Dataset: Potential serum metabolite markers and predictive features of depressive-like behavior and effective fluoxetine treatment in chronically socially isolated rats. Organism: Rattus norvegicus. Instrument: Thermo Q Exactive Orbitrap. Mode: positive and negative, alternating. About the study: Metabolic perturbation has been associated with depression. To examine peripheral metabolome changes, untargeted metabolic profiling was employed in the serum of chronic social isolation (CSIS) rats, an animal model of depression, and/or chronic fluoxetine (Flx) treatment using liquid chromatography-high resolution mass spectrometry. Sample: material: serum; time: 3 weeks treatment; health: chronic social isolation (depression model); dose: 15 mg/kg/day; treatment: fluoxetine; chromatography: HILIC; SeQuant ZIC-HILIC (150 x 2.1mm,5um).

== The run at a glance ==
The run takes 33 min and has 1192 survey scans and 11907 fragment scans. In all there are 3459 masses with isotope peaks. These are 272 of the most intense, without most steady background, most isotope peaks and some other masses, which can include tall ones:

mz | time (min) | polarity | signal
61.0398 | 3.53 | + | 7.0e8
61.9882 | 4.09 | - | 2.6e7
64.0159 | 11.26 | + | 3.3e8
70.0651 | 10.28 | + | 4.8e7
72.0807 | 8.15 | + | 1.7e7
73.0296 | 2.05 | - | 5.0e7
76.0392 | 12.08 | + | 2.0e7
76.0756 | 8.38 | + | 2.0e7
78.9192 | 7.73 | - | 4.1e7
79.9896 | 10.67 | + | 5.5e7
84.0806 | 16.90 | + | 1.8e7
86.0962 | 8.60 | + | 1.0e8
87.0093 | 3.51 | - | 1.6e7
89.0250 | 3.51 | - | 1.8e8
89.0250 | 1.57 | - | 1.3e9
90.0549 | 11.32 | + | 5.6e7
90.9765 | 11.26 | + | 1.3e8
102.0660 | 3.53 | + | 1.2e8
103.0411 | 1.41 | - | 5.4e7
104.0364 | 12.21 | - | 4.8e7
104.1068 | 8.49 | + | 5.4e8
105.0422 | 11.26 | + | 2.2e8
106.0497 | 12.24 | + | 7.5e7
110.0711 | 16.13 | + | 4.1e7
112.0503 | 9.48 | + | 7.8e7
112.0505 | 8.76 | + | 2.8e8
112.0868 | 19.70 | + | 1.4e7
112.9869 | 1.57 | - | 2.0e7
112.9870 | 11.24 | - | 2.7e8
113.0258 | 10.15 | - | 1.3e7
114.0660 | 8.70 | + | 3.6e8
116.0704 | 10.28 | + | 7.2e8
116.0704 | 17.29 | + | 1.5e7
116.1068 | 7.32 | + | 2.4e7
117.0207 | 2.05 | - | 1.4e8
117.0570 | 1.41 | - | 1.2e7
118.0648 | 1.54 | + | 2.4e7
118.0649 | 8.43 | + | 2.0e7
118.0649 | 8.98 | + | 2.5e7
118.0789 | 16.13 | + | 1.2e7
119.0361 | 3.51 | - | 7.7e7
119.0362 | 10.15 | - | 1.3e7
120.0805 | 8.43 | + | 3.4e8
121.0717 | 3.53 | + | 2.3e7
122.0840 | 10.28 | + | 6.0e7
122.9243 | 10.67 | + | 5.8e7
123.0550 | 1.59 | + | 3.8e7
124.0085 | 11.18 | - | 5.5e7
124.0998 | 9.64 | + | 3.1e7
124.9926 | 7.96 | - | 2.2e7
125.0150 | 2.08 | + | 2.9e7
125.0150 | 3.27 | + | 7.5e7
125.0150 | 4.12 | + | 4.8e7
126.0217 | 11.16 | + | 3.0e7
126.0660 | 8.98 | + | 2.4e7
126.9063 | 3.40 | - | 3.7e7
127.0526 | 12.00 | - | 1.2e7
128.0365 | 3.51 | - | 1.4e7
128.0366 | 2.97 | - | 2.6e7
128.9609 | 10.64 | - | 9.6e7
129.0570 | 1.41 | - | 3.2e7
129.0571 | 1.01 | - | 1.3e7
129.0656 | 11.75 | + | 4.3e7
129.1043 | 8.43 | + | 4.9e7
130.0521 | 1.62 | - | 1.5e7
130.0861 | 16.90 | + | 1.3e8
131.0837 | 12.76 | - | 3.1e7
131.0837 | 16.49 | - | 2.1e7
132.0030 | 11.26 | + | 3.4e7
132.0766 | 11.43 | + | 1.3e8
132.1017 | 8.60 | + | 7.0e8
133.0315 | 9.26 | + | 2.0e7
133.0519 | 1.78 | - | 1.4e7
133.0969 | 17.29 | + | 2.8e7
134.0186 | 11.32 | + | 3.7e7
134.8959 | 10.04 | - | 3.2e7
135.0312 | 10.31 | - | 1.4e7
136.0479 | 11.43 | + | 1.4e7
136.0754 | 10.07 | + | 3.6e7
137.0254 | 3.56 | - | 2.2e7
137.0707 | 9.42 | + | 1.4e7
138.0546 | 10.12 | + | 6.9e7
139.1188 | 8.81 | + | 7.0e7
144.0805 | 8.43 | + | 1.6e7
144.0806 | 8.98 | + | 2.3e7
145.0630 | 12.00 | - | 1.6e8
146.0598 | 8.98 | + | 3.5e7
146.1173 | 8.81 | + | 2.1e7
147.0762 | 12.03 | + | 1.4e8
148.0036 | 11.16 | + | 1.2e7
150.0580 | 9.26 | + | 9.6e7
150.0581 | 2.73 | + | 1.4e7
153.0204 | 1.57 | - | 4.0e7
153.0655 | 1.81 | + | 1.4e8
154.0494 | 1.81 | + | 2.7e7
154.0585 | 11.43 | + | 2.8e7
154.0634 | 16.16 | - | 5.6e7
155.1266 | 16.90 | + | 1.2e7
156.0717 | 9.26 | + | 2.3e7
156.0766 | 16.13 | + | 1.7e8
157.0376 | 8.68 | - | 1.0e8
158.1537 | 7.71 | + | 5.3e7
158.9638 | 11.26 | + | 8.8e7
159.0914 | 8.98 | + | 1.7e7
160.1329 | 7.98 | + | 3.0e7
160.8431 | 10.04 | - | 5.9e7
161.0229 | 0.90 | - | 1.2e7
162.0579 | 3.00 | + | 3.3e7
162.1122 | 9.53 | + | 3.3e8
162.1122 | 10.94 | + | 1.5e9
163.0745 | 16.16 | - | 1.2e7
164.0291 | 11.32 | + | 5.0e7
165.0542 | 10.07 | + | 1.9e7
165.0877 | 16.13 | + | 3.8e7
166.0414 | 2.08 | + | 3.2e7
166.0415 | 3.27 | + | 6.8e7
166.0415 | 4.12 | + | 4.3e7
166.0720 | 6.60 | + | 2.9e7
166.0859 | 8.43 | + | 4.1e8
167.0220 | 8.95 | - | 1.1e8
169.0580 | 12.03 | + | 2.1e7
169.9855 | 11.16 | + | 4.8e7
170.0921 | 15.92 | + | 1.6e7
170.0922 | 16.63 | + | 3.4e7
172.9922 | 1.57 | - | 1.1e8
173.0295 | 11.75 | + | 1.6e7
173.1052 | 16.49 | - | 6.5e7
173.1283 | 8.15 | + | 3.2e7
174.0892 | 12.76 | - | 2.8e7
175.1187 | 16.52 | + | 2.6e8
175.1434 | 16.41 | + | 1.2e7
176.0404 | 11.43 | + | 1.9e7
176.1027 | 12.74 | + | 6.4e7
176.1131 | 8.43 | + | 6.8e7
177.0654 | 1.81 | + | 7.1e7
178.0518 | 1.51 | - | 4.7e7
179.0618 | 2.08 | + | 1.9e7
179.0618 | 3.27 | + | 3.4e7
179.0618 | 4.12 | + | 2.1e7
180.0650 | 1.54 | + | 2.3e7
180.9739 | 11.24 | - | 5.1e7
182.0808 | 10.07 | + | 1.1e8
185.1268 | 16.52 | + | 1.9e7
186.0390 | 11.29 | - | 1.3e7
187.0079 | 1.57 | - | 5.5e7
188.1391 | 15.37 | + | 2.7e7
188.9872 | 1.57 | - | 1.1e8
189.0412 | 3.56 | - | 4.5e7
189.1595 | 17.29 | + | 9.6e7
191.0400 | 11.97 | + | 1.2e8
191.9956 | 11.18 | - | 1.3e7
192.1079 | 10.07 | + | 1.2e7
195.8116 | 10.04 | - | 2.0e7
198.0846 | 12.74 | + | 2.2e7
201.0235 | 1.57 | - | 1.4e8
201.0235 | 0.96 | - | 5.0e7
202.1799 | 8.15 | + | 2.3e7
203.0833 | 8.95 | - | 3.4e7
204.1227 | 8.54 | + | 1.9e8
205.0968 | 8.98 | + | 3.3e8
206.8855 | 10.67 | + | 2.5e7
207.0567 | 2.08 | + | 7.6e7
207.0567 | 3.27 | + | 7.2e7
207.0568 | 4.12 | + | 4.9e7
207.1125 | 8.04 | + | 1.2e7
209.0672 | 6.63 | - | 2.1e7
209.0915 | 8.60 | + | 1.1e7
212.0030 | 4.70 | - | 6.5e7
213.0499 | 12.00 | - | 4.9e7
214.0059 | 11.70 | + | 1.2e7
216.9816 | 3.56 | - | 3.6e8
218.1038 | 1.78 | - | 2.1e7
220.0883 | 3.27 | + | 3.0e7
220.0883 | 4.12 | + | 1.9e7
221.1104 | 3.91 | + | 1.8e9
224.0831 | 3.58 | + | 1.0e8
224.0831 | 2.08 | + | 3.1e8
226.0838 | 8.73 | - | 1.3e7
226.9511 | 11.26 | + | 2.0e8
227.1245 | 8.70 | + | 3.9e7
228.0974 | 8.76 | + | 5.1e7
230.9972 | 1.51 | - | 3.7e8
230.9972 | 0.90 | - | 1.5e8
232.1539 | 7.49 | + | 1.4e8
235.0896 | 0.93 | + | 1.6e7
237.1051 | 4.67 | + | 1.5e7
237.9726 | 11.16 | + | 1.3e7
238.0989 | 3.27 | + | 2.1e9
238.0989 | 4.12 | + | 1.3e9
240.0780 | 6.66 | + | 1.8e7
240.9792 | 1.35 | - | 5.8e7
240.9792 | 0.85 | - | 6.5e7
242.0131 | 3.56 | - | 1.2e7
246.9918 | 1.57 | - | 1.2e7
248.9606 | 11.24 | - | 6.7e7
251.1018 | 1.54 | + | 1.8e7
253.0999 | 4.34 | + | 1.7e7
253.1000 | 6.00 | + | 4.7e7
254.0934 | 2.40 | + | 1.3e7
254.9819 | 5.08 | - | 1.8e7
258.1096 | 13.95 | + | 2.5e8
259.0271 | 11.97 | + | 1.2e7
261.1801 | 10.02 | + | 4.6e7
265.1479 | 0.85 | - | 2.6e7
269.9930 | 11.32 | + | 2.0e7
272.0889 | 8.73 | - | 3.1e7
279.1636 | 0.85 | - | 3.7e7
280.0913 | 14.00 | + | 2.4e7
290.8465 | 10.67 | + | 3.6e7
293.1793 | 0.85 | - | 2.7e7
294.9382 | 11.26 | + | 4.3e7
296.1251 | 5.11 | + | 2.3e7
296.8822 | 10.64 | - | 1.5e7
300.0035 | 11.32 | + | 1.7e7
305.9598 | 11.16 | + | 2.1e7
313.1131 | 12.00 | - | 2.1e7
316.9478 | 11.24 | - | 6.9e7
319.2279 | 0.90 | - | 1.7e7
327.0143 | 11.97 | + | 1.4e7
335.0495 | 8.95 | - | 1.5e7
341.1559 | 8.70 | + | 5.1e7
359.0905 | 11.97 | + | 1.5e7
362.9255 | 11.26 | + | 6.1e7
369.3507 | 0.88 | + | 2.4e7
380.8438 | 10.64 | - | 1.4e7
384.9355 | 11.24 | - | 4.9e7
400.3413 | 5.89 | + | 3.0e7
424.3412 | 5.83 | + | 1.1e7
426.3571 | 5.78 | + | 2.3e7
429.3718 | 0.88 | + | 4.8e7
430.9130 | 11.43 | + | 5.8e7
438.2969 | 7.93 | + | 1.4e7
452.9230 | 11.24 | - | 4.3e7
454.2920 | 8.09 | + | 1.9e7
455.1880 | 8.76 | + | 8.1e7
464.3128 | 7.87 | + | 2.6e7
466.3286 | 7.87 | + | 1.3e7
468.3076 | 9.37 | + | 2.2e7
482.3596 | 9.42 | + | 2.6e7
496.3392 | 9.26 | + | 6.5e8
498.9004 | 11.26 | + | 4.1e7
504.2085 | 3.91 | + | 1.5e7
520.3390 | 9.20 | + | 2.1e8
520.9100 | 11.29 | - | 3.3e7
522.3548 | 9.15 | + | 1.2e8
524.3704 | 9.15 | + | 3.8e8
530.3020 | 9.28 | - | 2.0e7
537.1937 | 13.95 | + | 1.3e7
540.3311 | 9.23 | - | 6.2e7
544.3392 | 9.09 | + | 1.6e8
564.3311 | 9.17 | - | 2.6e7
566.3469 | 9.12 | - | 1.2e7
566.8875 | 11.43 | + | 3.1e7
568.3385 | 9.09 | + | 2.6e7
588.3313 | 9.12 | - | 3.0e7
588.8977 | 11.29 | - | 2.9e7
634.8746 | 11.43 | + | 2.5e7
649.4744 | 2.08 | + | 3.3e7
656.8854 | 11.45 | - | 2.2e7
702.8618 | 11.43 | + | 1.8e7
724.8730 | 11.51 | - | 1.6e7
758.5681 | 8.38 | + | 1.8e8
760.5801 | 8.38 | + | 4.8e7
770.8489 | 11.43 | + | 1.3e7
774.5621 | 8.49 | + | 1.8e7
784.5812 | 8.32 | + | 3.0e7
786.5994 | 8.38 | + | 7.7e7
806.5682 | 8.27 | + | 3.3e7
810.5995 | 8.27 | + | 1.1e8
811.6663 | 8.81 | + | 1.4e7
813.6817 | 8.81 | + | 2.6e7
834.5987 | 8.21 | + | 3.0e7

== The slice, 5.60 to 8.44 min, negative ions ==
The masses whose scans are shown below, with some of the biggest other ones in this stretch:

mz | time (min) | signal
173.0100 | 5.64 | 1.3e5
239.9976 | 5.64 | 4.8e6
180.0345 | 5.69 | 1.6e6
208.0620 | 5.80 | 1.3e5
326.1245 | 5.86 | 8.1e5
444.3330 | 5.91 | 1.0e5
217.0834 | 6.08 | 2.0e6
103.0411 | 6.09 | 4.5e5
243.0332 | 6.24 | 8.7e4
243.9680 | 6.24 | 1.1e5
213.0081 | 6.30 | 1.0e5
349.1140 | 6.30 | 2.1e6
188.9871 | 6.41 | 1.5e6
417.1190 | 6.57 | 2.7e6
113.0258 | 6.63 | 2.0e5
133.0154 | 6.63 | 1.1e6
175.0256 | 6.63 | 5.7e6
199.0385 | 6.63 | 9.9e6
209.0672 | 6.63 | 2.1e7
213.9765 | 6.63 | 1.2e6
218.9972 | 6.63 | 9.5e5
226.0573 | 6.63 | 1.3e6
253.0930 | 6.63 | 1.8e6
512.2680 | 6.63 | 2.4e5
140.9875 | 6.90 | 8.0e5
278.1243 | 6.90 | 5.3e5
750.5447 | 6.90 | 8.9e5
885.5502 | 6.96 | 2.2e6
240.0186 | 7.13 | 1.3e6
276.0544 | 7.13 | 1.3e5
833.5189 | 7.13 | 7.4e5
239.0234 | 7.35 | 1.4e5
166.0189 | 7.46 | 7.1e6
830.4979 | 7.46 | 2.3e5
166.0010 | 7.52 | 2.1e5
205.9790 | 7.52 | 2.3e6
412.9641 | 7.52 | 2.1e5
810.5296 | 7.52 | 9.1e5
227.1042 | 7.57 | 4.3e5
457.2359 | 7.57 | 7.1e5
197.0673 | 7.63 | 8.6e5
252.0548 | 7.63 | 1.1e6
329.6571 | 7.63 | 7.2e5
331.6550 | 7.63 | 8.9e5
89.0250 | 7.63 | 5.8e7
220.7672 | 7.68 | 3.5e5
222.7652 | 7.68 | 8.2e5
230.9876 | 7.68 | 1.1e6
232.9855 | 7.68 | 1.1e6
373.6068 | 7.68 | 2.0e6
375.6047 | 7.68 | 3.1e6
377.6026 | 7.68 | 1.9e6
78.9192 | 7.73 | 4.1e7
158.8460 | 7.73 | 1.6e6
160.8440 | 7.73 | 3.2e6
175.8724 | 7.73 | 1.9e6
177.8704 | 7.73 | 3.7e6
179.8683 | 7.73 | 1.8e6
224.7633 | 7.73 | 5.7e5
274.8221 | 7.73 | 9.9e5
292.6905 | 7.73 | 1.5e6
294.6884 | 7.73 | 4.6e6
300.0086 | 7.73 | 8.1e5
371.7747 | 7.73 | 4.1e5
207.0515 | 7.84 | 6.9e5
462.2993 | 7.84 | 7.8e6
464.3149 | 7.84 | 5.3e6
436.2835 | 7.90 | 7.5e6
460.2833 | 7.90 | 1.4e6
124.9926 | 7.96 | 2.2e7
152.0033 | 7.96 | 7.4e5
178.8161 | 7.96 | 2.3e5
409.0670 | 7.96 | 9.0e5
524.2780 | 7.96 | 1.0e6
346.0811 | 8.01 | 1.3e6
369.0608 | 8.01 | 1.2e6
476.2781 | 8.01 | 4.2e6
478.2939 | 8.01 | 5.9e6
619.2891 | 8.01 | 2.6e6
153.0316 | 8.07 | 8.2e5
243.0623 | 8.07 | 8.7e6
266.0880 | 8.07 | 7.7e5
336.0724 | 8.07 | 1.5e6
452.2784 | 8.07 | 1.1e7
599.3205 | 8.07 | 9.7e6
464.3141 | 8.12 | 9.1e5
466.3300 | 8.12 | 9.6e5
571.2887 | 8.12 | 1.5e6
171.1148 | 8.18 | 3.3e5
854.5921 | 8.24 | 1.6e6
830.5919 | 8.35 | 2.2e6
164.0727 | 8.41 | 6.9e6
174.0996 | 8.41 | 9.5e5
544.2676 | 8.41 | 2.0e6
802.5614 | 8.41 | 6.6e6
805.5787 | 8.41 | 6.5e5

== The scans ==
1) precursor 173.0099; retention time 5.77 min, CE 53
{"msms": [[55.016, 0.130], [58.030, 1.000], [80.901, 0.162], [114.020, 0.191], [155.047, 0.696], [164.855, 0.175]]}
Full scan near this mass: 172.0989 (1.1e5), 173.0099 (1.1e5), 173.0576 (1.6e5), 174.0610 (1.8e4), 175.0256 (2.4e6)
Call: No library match. Formula: undetermined. The spectrum may be mixed.

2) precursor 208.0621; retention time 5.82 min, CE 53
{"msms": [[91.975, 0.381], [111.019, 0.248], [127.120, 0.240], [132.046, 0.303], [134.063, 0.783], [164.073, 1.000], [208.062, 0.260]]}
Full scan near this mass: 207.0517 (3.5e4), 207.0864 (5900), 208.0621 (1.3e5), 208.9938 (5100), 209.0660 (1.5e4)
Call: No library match. Formula: undetermined. Precursor loses CO2 to 164.073, C2H2O3 to 134.063.

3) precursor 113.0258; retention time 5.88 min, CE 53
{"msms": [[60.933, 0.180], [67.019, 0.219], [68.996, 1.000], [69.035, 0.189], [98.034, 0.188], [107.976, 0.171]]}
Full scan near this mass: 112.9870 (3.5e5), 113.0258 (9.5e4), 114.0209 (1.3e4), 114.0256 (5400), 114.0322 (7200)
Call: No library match. Formula: undetermined. The spectrum may be mixed.

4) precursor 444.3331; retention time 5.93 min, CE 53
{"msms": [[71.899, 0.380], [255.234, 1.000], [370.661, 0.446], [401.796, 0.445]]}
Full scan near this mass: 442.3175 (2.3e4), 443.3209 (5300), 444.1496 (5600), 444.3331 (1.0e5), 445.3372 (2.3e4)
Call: Ion formula probably C24H46NO6-.

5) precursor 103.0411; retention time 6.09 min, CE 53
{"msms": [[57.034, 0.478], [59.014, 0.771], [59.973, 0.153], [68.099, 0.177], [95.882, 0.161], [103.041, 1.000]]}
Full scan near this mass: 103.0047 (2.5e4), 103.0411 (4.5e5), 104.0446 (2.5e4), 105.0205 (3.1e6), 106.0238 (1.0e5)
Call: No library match. Formula: undetermined.

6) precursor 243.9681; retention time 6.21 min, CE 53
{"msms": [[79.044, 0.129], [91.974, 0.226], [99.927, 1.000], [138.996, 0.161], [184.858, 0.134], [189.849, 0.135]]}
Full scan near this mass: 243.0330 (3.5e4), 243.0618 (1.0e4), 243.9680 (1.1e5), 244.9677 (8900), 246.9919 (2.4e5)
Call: Likely inorganic or metal-containing ion. Estimated probability 0.65.

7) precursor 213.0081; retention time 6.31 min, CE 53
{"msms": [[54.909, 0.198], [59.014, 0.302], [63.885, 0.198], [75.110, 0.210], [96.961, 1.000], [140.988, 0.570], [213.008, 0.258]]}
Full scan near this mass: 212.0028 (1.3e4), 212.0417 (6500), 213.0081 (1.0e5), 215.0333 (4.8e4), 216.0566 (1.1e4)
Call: Likely inorganic or metal-containing ion. Estimated probability 0.65.

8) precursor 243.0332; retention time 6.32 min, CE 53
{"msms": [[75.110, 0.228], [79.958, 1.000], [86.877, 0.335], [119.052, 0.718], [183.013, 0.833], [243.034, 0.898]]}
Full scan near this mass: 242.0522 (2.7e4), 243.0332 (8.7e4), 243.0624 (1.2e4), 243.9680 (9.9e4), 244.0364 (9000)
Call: Assigned ions: 183.013 C8H7O3S-, 119.052 C8H7O-. Ion formula probably C10H11O5S-. Estimated probability 0.88.

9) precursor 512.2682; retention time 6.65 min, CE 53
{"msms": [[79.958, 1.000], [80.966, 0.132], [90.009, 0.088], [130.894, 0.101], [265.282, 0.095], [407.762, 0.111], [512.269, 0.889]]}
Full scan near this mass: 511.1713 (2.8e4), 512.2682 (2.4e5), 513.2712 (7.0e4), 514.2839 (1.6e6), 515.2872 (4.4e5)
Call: Ion formula probably C26H42NO7S-. Estimated probability 0.71.
Candidates for C26H43NO7S [M-H]-, with the chance of each:
CC(CCC(=O)C(CN)S(=O)(=O)O)C1CCC2C3C(O)CC4CC(O)C=CC4(C)C3CC(O)C12C 0.22
CC(C=CC(=O)NCCS(=O)(=O)O)C1CCC2C3C(O)C(O)C4CC(O)CCC4(C)C3CCC12C 0.05
not listed 0.73

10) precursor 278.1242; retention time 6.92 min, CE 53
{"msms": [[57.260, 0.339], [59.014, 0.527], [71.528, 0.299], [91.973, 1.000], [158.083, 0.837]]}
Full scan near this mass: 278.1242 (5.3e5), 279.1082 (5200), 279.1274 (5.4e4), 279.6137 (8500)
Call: Ion formula probably C11H20NO7-. This scan alone may not settle the call. Much of the strong signal is not assigned to this ion.

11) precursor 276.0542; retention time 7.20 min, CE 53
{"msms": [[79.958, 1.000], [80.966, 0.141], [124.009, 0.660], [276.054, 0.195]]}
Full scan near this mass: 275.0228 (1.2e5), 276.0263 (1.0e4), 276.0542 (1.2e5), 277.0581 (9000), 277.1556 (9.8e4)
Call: Peaks explained: 124.009 C2H6NO3S-, 80.966 HO3S-. Ion formula probably C10H14NO6S-. Estimated probability 0.88.
Candidates for C10H15NO6S [M-H]-, with the chance of each:
CCC(On1cc2c(c1)OOC(C)C2)S(=O)(=O)O 0.05
O=C(Cc1ccc(CCO)o1)NCCS(=O)(=O)O (in silico) 0.03
C=CCC(CC=C)(C(=O)O)C(C(N)=O)S(=O)(=O)O 0.03
not listed 0.89

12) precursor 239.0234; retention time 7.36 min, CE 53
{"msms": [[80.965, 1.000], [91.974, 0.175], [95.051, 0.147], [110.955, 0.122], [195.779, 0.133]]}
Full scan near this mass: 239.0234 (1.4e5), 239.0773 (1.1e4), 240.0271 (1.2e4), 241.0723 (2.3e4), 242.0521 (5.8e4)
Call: Likely inorganic or metal-containing ion. Estimated probability 0.65.

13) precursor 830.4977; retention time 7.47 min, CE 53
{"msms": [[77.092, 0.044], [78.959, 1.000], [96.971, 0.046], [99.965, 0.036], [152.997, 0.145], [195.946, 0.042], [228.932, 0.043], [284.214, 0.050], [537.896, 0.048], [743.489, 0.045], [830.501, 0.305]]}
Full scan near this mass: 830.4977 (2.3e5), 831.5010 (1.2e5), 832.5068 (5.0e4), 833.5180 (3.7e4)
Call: Assigned ions: 152.997 C3H6O5P-, 96.971 H2O4P-, 78.959 O3P-. Ion formula probably C46H73NO10P-. Estimated probability 0.59.

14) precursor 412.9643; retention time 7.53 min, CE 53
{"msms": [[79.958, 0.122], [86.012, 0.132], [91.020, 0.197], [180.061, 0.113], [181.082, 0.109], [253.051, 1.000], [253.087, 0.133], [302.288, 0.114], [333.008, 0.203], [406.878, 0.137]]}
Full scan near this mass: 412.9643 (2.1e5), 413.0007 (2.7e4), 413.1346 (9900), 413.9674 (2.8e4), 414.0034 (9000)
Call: Ion formula C15H9O10S2-; adduct and structure open. Much of the strong signal is not assigned to this ion.

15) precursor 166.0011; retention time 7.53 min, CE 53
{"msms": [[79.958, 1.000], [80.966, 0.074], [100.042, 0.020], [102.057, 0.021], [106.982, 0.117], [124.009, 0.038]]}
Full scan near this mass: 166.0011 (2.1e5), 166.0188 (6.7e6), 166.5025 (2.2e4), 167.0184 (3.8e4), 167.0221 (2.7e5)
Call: Likely inorganic or metal-containing ion. Estimated probability 0.80. The spectrum may be mixed.

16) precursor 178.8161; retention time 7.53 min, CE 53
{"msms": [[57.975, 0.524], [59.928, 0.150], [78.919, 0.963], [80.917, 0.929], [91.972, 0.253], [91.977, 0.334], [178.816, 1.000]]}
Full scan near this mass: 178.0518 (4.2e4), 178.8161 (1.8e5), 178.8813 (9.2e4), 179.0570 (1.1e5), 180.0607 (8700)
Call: Likely inorganic or metal-containing ion. Estimated probability 0.80. The spectrum may be mixed.

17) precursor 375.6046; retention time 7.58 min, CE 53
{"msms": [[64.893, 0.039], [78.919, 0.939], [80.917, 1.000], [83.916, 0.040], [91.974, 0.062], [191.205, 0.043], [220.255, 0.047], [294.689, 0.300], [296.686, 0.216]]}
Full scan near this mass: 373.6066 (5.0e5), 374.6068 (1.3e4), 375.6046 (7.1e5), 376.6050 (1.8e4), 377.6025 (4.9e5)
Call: Likely inorganic or metal-containing ion. Estimated probability 0.80.

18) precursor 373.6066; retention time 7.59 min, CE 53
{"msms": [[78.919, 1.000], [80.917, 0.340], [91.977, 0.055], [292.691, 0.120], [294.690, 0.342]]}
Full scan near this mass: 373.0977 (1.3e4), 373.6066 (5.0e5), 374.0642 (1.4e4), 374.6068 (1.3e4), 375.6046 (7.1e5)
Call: Likely inorganic or metal-containing ion. Estimated probability 0.80.

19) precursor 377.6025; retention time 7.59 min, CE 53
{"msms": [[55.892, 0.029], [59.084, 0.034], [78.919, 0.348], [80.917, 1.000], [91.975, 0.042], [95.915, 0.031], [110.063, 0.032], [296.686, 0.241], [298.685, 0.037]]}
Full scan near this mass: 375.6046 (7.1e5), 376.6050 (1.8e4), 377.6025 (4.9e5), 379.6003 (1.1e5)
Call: Likely inorganic or metal-containing ion. Estimated probability 0.80.

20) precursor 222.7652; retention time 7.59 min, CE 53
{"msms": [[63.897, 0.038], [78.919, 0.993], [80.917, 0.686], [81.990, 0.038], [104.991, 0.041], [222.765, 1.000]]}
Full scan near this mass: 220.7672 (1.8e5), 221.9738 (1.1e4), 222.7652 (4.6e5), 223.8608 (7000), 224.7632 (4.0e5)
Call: Likely inorganic or metal-containing ion. Estimated probability 0.65.

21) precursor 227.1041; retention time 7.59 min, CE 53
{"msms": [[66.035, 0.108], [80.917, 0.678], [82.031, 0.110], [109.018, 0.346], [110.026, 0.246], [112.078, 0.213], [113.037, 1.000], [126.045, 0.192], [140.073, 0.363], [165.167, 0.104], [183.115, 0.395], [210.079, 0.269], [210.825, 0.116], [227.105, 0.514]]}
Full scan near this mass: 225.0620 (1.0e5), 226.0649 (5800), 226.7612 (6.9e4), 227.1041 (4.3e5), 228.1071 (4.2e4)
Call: Ion formula probably C10H15N2O4-. This spectrum alone may not be enough to confirm it. Estimated probability 0.65.
Candidates for C10H16N2O4 [M-H]-, with the chance of each:
Pyroglutamylvaline, CC(C)C(NC(=O)C1CCC(=O)N1)C(=O)O 0.50
2-[(5-oxopyrrolidine-2-carbonyl)amino]pentanoic acid, CCCC(NC(=O)C1CCC(=O)N1)C(=O)O 0.03
not listed 0.47

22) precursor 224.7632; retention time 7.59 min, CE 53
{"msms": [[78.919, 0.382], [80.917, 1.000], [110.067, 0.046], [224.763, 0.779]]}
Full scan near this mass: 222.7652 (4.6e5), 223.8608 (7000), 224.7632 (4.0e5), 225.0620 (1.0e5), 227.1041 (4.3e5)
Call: Likely inorganic or metal-containing ion. This scan alone may not settle the call. Estimated probability 0.77.

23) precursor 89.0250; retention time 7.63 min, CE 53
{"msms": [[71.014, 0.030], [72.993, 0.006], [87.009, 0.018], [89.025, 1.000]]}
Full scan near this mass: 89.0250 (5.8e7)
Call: C3H5O3-; most likely C3H6O3 as [M-H]-. No structure assigned. Estimated probability 0.84.
Candidates for C3H6O3 [M-H]-, with the chance of each:
Lactic acid, CC(O)C(=O)O 0.12
1,1-dihydroxypropan-2-one, CC(=O)C(O)O 0.08
Dihydroxyacetone, O=C(CO)CO 0.06
prop-2-ene-1,1,2-triol, C=C(O)C(O)O 0.05
3,3-dihydroxypropanal, O=CCC(O)O 0.04
not listed 0.65

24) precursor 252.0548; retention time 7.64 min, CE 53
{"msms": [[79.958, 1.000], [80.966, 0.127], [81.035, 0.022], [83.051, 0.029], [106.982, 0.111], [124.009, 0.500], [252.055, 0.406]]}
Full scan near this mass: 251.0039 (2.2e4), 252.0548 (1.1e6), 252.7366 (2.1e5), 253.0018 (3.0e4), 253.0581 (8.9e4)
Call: Assigned product ions: 124.009 C2H6NO3S-, 106.982 C2H3O3S-, 80.966 HO3S-. Ion formula probably C8H14NO6S-. Estimated probability 0.84.
Candidates for C8H15NO6S [M-H]-, with the chance of each:
O=C(O)CCCCC(=O)NCCS(=O)(=O)O (in silico) 0.11
not listed 0.89

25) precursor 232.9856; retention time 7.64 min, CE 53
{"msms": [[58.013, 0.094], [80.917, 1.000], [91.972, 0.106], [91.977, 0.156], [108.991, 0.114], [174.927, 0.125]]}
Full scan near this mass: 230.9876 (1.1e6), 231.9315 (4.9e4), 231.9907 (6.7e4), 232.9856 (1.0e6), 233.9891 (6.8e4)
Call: Likely inorganic or metal-containing ion. Estimated probability 0.65.

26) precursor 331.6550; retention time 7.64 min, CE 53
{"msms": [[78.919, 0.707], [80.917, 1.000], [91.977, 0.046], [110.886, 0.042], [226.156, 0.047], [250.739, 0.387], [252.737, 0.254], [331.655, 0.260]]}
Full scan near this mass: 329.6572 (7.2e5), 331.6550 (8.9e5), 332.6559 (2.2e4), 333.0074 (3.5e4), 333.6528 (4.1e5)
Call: Likely inorganic or metal-containing ion. Estimated probability 0.80.

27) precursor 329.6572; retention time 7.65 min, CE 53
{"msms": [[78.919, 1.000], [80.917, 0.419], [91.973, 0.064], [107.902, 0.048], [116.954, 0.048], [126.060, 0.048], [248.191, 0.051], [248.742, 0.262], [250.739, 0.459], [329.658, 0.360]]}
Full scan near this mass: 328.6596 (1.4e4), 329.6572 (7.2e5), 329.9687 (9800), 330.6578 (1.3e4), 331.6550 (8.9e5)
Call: Likely inorganic or metal-containing ion. Estimated probability 0.80.

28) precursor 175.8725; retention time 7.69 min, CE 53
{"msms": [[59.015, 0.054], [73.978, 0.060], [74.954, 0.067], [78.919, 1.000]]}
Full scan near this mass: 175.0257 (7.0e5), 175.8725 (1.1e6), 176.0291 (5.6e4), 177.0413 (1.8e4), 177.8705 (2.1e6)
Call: Likely inorganic or metal-containing ion. Estimated probability 0.65.

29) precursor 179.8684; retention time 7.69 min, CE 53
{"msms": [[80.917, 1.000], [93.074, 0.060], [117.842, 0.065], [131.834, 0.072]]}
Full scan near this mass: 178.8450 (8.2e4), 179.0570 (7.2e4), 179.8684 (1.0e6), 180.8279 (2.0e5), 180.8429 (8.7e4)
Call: Likely inorganic or metal-containing ion. Estimated probability 0.65.

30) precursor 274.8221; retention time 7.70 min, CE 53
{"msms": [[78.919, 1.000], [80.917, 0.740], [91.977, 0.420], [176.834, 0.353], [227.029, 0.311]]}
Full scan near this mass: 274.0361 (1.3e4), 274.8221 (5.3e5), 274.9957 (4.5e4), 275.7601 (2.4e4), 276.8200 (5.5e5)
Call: Likely inorganic or metal-containing ion. Estimated probability 0.65.

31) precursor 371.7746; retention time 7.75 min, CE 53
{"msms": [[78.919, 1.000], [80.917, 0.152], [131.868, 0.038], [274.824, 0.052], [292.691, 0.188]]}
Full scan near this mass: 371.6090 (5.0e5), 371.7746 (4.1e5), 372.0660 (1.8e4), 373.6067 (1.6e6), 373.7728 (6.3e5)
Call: Likely inorganic or metal-containing ion. Estimated probability 0.80. The spectrum may be mixed.

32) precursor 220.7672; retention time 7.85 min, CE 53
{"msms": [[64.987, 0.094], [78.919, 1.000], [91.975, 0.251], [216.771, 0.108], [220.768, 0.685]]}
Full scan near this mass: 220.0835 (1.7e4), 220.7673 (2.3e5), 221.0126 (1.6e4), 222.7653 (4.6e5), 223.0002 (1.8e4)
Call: Likely inorganic or metal-containing ion. Estimated probability 0.65.

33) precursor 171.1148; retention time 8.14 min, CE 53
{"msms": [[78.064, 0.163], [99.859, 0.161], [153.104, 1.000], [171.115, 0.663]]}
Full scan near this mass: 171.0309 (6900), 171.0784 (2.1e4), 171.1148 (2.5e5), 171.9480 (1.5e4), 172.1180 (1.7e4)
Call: Ion formula probably C8H15N2O2-. Estimated probability 0.86.

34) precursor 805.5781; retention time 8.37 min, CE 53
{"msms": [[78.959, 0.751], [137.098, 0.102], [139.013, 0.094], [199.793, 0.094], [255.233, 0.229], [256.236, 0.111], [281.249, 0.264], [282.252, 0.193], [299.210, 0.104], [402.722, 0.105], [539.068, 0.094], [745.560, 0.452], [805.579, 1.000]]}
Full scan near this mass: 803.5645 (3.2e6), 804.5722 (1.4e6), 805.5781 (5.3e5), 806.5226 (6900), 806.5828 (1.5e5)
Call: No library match. Formula: undetermined. Precursor loses C2H4O2 to 745.560.

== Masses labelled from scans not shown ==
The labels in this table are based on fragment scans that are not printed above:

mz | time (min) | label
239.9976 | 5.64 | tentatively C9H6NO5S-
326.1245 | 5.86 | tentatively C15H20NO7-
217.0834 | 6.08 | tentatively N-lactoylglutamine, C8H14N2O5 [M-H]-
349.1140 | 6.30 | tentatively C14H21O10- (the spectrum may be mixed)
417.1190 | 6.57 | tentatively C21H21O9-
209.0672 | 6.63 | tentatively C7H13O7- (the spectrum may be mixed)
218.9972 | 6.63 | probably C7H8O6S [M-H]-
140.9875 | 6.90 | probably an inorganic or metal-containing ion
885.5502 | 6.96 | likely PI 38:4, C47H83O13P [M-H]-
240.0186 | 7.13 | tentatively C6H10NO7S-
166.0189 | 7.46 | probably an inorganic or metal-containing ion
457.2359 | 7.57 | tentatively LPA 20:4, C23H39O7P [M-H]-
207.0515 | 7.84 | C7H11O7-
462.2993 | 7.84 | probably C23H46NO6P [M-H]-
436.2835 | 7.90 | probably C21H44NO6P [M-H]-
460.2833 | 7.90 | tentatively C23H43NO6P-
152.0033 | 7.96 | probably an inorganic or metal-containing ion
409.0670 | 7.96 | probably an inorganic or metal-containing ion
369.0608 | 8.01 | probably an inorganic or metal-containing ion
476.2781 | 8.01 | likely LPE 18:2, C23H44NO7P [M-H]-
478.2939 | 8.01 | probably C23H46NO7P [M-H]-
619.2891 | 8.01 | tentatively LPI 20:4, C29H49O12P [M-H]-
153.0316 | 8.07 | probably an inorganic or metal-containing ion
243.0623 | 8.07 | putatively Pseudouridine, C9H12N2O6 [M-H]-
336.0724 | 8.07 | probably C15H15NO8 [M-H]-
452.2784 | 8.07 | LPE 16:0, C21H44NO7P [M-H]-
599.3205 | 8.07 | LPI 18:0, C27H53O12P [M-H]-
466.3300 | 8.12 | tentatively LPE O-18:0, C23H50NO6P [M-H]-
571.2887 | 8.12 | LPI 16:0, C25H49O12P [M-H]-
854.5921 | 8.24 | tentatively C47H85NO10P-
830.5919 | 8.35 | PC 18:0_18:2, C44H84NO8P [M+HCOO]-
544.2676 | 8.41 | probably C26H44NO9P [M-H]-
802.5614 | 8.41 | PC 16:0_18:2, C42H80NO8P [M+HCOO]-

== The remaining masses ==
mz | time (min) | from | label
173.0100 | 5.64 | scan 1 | no label
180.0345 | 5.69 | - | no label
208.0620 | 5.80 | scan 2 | no label
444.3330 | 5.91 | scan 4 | tentatively C24H46NO6-
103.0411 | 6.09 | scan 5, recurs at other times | no label (perhaps background, or a peak's tail)
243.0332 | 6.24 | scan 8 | tentatively C10H11O5S-
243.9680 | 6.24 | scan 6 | probably an inorganic or metal-containing ion
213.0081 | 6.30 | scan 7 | probably an inorganic or metal-containing ion
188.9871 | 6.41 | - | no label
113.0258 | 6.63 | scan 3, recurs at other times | no label (perhaps background, or a peak's tail)
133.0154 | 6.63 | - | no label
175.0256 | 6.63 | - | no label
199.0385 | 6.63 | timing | probably [M+Cl]- of the molecule that gives 209.0672 (tentatively C6H12O5)
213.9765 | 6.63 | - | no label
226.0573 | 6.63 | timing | probably [M+NO3]- of the molecule that gives 209.0672 (tentatively C6H12O5)
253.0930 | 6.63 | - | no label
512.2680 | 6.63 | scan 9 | tentatively C26H42NO7S-
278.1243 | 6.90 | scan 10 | tentatively C11H20NO7- (the spectrum may be mixed)
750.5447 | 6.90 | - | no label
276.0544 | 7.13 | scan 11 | tentatively C10H14NO6S-
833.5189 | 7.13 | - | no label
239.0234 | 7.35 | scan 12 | probably an inorganic or metal-containing ion
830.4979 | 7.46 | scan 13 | tentatively C46H73NO10P-
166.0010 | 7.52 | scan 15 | probably an inorganic or metal-containing ion
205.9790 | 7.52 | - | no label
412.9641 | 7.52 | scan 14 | probably C15H9O10S2- (the spectrum may be mixed)
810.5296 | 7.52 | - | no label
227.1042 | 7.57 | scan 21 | tentatively C10H15N2O4-
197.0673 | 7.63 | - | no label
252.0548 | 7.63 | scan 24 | tentatively C8H14NO6S-
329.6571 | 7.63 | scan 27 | probably an inorganic or metal-containing ion
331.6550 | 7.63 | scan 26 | probably an inorganic or metal-containing ion
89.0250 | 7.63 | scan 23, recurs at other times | probably C3H6O3 [M-H]- (perhaps background, or a peak's tail)
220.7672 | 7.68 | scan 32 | probably an inorganic or metal-containing ion
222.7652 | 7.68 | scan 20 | probably an inorganic or metal-containing ion
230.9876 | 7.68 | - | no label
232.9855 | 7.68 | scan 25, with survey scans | probably an isotope peak of 230.9876
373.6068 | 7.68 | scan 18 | probably an inorganic or metal-containing ion
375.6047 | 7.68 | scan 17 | probably an inorganic or metal-containing ion
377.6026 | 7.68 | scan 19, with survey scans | probably an isotope peak of 375.6047
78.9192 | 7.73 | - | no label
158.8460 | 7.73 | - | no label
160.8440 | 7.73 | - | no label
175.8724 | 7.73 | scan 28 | probably an inorganic or metal-containing ion
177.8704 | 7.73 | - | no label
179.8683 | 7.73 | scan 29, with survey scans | probably an isotope peak of 177.8704
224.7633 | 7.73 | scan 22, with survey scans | probably an isotope peak of 222.7652
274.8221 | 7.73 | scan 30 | probably an inorganic or metal-containing ion
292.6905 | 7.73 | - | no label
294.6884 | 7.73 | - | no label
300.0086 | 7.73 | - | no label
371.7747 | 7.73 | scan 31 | probably an inorganic or metal-containing ion
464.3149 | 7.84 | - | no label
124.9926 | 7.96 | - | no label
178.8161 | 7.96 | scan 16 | probably an inorganic or metal-containing ion
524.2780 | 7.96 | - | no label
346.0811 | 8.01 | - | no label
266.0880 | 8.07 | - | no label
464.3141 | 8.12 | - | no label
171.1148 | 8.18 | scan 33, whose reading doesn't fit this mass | no label
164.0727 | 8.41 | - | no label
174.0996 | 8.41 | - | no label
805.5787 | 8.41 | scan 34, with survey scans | probably an isotope peak of 802.5614

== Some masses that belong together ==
- At 6.63 min, 3 masses probably come from one molecule, C6H12O5: 209.0672 [M+HCOO]-, 199.0385 [M+Cl]- and 226.0573 [M+NO3]-.